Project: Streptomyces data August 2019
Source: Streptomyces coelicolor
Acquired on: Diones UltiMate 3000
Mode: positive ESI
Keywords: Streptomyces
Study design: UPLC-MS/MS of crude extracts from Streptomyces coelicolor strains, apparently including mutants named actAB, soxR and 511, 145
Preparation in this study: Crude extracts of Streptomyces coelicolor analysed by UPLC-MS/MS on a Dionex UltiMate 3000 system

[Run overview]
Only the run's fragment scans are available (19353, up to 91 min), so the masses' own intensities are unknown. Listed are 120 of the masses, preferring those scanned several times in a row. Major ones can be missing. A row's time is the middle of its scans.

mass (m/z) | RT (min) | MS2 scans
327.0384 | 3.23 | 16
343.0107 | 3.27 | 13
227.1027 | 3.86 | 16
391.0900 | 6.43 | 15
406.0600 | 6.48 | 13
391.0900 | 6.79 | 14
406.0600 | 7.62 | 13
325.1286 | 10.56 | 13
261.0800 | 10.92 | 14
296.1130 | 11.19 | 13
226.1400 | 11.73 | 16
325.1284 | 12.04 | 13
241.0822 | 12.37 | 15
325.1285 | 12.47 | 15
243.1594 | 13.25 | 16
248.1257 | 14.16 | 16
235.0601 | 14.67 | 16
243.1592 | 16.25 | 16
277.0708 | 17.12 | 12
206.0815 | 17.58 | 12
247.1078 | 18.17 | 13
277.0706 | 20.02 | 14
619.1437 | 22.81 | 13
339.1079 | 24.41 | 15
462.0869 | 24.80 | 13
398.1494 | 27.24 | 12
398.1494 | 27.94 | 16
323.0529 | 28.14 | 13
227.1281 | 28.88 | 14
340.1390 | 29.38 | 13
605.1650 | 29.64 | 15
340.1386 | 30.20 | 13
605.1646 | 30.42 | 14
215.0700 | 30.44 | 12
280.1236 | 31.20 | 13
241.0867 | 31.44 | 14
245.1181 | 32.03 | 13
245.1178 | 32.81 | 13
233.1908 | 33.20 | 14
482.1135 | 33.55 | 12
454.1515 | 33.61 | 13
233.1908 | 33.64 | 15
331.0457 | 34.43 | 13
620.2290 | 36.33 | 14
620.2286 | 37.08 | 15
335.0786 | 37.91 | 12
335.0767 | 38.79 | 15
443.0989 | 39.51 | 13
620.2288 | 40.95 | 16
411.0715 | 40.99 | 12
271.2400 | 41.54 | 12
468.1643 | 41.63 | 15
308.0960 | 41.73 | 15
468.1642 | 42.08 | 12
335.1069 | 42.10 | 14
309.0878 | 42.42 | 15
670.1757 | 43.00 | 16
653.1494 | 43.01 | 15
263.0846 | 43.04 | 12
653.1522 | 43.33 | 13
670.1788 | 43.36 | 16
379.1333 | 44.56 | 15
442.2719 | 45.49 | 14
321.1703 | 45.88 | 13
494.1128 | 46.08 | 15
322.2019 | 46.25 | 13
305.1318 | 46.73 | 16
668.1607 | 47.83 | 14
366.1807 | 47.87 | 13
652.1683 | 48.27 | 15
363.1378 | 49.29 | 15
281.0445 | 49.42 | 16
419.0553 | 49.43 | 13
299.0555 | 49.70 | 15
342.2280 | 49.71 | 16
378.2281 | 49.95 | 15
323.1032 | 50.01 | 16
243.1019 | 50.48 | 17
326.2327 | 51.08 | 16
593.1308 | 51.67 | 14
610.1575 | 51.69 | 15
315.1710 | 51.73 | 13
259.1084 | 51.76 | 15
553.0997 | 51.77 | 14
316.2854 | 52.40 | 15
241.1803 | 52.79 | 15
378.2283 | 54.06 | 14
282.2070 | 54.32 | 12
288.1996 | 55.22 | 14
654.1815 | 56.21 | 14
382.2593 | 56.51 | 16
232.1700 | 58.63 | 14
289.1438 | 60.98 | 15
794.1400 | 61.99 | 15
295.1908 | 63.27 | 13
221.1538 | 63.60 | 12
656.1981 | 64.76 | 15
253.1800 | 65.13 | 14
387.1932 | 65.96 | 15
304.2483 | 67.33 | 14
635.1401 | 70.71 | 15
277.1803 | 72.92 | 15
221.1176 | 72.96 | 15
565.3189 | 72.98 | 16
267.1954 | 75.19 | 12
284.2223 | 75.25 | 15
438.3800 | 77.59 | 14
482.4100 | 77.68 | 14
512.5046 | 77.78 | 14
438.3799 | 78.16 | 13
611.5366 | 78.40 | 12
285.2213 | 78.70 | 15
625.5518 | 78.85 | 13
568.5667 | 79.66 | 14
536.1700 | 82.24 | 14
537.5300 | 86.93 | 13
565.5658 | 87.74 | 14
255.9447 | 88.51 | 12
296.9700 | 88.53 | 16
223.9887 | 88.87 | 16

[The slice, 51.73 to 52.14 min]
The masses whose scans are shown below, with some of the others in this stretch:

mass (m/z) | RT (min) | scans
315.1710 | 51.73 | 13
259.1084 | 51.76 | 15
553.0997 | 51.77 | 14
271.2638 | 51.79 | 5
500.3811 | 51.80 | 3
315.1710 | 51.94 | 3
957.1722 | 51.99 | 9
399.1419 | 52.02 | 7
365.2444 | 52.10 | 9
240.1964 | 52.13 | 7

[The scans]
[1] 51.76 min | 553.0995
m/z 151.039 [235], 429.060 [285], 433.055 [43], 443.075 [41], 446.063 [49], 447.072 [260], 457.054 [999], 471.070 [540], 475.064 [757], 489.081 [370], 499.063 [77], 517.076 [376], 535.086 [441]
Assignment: Ion formula probably C27H21O13+. (p = 0.51).
Fragment ions:
  151.039 C8H7O3+
  429.060 C24H13O8+
  433.055 C23H13O9+
  443.075 C25H15O8+
  447.072 C24H15O9+
  457.054 C25H13O9+
  471.070 C26H15O9+
  475.064 C25H15O10+ loss of C2H6O3
  489.081 C26H17O10+ loss of CH2O2 + H2O
  499.063 C27H15O10+ loss of 3 H2O
  517.076 C27H17O11+ loss of 2 H2O
  535.086 C27H19O12+ loss of H2O

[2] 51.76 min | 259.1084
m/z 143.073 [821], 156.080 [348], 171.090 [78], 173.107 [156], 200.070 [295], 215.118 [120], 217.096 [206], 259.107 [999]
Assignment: Ion C14H15N2O3+, likely [M+H]+ of C14H14N2O3; structure open. (p = 1.00). Likely class: Carboxylic acids and derivatives.
Candidates for C14H14N2O3 [M+H]+, with the chance of each:
  2-acetamido-3-quinolin-6-ylpropanoic acid, CC(=O)NC(Cc1ccc2ncccc2c1)C(=O)O (0.13)
  2-acetamido-3-quinolin-3-ylpropanoic acid, CC(=O)NC(Cc1cnc2ccccc2c1)C(=O)O (0.06)
  something else (0.81)
Fragment ions:
  143.073 C10H9N+•
  156.080 C11H10N+
  173.107 C11H13N2+ loss of C3H2O3
  200.070 C12H10NO2+ loss of C2H5NO
  215.118 C13H15N2O+ loss of CO2
  217.096 C12H13N2O2+ loss of C2H2O
  259.107 C14H15N2O3+ precursor

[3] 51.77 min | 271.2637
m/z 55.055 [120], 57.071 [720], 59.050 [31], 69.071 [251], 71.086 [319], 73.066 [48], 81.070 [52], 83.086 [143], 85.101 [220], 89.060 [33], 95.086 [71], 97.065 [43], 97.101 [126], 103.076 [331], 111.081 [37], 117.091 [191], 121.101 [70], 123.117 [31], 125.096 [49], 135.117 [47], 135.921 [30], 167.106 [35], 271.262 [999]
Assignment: Ion C17H35O2+, likely [M+H]+ of C17H34O2; structure open. (p = 0.97).
Candidates for C17H34O2 [M+H]+, with the chance of each:
  Methyl hexadecanoate, CCCCCCCCCCCCCCCC(=O)OC (0.38)
  something else (0.62)
Fragment ions:
  57.071 C4H9+
  59.050 C3H7O+
  69.071 C5H9+
  71.086 C5H11+
  73.066 C4H9O+
  81.070 C6H9+
  83.086 C6H11+
  85.101 C6H13+
  95.086 C7H11+
  97.065 C6H9O+
  97.101 C7H13+
  103.076 C5H11O2+
  111.081 C7H11O+
  117.091 C6H13O2+
  121.101 C9H13+
  123.117 C9H15+
  125.096 C8H13O+
  135.117 C10H15+
  271.262 C17H35O2+ precursor

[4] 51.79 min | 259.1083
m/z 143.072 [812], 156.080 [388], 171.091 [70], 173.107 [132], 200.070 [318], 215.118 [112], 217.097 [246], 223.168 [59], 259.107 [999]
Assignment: Ion formula C14H15N2O3+; adduct and structure open. (p = 1.00). Likely class: Carboxylic acids and derivatives.
Fragment ions:
  143.072 C10H9N+•
  156.080 C11H10N+
  171.091 C11H11N2+ loss of C3H4O3
  173.107 C11H13N2+ loss of C3H2O3
  200.070 C12H10NO2+ loss of C2H5NO
  215.118 C13H15N2O+ loss of CO2
  217.097 C12H13N2O2+ loss of C2H2O
  259.107 C14H15N2O3+ precursor

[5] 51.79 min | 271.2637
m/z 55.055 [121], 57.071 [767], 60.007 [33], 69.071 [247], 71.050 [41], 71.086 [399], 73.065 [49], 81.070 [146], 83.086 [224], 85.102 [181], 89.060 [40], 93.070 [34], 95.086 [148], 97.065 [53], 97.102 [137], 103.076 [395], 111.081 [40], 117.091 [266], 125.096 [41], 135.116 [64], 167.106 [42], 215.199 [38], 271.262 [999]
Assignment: Ion C17H35O2+, likely [M+H]+ of C17H34O2; structure open. (p = 0.97). Likely class: Fatty Acyls.
Candidates for C17H34O2 [M+H]+, with the chance of each:
  Methyl hexadecanoate, CCCCCCCCCCCCCCCC(=O)OC (0.37)
  something else (0.63)
Fragment ions:
  55.055 C4H7+
  57.071 C4H9+
  69.071 C5H9+
  71.050 C4H7O+
  71.086 C5H11+
  73.065 C4H9O+
  81.070 C6H9+
  83.086 C6H11+
  85.102 C6H13+
  93.070 C7H9+
  95.086 C7H11+
  97.065 C6H9O+
  97.102 C7H13+
  103.076 C5H11O2+
  111.081 C7H11O+
  117.091 C6H13O2+
  125.096 C8H13O+
  135.116 C10H15+
  215.199 C13H27O2+ loss of C4H8
  271.262 C17H35O2+ precursor

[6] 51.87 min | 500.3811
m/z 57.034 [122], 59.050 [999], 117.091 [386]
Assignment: [M+NH4]+ of C24H50O9, probably PPG (8), CC(O)COC(C)COC(C)COC(C)COC(C)COC(C)COC(C)COC(C)CO. (p = 0.71). Likely class: Organooxygen compounds.
Candidates for C24H50O9 [M+NH4]+, with the chance of each:
  PPG (8), CC(O)COC(C)COC(C)COC(C)COC(C)COC(C)COC(C)COC(C)CO (0.71)
  CC(O)COC(C)COC(C)COC(C)COCC(C)OCC(C)OCC(C)OCC(C)O (0.06)
  something else (0.23)
Fragment ions:
  57.034 C3H5O+
  59.050 C3H7O+
  117.091 C6H13O2+

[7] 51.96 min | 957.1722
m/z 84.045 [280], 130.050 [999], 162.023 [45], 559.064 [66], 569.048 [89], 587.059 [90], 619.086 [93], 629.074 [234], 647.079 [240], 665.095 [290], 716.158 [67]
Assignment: By mass alone: 130.050 C5H8NO3+, 84.045 C4H6NO+.

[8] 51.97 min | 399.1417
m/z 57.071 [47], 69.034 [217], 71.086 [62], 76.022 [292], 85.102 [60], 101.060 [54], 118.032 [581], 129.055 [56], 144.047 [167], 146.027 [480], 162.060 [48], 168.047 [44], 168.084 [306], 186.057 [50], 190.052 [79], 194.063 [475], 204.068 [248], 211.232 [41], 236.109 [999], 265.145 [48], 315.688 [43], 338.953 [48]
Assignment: Ion formula probably C18H27N2O4S2+. (p = 0.69). Likely class: Carboxylic acids and derivatives.
Fragment ions:
  57.071 C4H9+
  69.034 C4H5O+
  71.086 C5H11+
  76.022 C2H6NS+
  85.102 C6H13+
  101.060 C5H9O2+
  118.032 C4H8NOS+
  129.055 C6H9O3+
  144.047 C6H10NOS+
  146.027 C5H8NO2S+
  168.047 C8H10NOS+
  168.084 C9H14NS+
  186.057 C8H12NO2S+
  194.063 C10H12NOS+
  204.068 C8H14NO3S+
  236.109 C13H18NOS+

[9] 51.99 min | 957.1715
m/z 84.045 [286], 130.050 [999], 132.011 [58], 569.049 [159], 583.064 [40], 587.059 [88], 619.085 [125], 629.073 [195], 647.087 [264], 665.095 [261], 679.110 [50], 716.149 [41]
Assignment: By mass alone: 130.050 C5H8NO3+, 84.045 C4H6NO+.

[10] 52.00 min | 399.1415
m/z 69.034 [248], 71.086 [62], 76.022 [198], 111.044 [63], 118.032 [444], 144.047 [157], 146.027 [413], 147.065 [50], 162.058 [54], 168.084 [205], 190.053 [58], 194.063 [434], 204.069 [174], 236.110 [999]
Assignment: Ion formula probably C18H27N2O4S2+. (p = 0.69). Likely class: Carboxylic acids and derivatives.
Fragment ions:
  69.034 C4H5O+
  71.086 C5H11+
  76.022 C2H6NS+
  111.044 C6H7O2+
  118.032 C4H8NOS+
  144.047 C6H10NOS+
  146.027 C5H8NO2S+
  147.065 C6H11O4+
  162.058 C6H12NO2S+
  168.084 C9H14NS+
  190.053 C7H12NO3S+
  194.063 C10H12NOS+
  204.069 C8H14NO3S+
  236.110 C13H18NOS+

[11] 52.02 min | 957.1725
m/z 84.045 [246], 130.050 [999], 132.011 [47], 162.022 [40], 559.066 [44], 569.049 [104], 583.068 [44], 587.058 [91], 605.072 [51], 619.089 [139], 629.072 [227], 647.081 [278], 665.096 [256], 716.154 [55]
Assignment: By mass alone: 130.050 C5H8NO3+, 84.045 C4H6NO+.

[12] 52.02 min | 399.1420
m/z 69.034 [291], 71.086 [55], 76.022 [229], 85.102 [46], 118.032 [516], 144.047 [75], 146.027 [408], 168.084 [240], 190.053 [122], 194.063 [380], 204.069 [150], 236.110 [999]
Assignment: Ion formula probably C18H27N2O4S2+. (p = 0.69). Likely class: Carboxylic acids and derivatives.
Fragment ions:
  69.034 C4H5O+
  71.086 C5H11+
  76.022 C2H6NS+
  85.102 C6H13+
  118.032 C4H8NOS+
  144.047 C6H10NOS+
  146.027 C5H8NO2S+
  168.084 C9H14NS+
  190.053 C7H12NO3S+
  194.063 C10H12NOS+
  204.069 C8H14NO3S+
  236.110 C13H18NOS+

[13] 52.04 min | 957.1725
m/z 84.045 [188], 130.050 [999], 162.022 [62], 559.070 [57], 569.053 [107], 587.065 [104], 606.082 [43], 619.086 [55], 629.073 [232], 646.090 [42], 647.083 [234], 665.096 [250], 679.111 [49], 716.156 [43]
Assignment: By mass alone: 130.050 C5H8NO3+, 84.045 C4H6NO+.

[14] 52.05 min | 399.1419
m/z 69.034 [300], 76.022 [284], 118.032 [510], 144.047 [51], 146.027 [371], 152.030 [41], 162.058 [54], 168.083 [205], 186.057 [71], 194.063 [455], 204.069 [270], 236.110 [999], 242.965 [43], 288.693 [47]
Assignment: Ion formula probably C18H27N2O4S2+. (p = 0.69). Likely class: Carboxylic acids and derivatives.
Fragment ions:
  69.034 C4H5O+
  76.022 C2H6NS+
  118.032 C4H8NOS+
  144.047 C6H10NOS+
  146.027 C5H8NO2S+
  162.058 C6H12NO2S+
  168.083 C9H14NS+
  186.057 C8H12NO2S+
  194.063 C10H12NOS+
  204.069 C8H14NO3S+
  236.110 C13H18NOS+

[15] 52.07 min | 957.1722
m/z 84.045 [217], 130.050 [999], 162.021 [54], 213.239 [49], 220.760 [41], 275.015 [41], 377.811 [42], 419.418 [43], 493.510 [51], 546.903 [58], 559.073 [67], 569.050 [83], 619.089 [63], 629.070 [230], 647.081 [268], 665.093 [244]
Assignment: By mass alone: 130.050 C5H8NO3+, 84.045 C4H6NO+.

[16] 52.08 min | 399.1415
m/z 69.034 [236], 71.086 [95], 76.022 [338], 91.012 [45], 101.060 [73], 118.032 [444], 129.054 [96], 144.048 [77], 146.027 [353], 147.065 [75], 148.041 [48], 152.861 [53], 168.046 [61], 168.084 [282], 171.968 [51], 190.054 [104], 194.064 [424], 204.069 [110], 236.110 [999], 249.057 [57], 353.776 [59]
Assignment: Ion formula probably C18H27N2O4S2+. (p = 0.69). Likely class: Carboxylic acids and derivatives.
Fragment ions:
  69.034 C4H5O+
  71.086 C5H11+
  76.022 C2H6NS+
  101.060 C5H9O2+
  118.032 C4H8NOS+
  129.054 C6H9O3+
  144.048 C6H10NOS+
  146.027 C5H8NO2S+
  147.065 C6H11O4+
  168.084 C9H14NS+
  190.054 C7H12NO3S+
  194.064 C10H12NOS+
  204.069 C8H14NO3S+
  236.110 C13H18NOS+
  249.057 C13H13O3S+

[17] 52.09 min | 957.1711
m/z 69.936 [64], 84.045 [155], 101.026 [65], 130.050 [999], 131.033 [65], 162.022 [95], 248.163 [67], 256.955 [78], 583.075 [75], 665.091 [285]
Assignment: By mass alone: 130.050 C5H8NO3+, 84.045 C4H6NO+.

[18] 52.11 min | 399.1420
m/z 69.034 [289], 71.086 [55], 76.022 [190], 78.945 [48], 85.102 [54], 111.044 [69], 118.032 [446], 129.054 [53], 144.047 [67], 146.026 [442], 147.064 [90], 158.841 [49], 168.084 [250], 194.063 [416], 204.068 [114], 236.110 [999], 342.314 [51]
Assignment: Ion formula probably C18H27N2O4S2+. (p = 0.69). Likely class: Carboxylic acids and derivatives.
Fragment ions:
  69.034 C4H5O+
  71.086 C5H11+
  76.022 C2H6NS+
  85.102 C6H13+
  111.044 C6H7O2+
  118.032 C4H8NOS+
  129.054 C6H9O3+
  144.047 C6H10NOS+
  146.026 C5H8NO2S+
  147.064 C6H11O4+
  168.084 C9H14NS+
  194.063 C10H12NOS+
  204.068 C8H14NO3S+
  236.110 C13H18NOS+

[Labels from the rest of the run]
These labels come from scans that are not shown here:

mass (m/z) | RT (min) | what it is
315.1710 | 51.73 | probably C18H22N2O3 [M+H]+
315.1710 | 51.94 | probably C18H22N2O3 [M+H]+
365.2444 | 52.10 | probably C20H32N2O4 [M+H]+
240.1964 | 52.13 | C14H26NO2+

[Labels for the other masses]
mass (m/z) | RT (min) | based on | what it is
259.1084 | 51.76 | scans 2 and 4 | probably C14H14N2O3 [M+H]+
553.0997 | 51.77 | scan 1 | tentatively C27H21O13+
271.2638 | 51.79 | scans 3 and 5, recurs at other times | probably C17H34O2 [M+H]+ (perhaps background, or a peak's tail)
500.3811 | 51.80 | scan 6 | likely PPG (8), C24H50O9 [M+NH4]+, usually a lab contaminant
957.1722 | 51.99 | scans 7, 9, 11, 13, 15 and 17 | unknown
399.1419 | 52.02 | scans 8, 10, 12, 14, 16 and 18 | tentatively C18H27N2O4S2+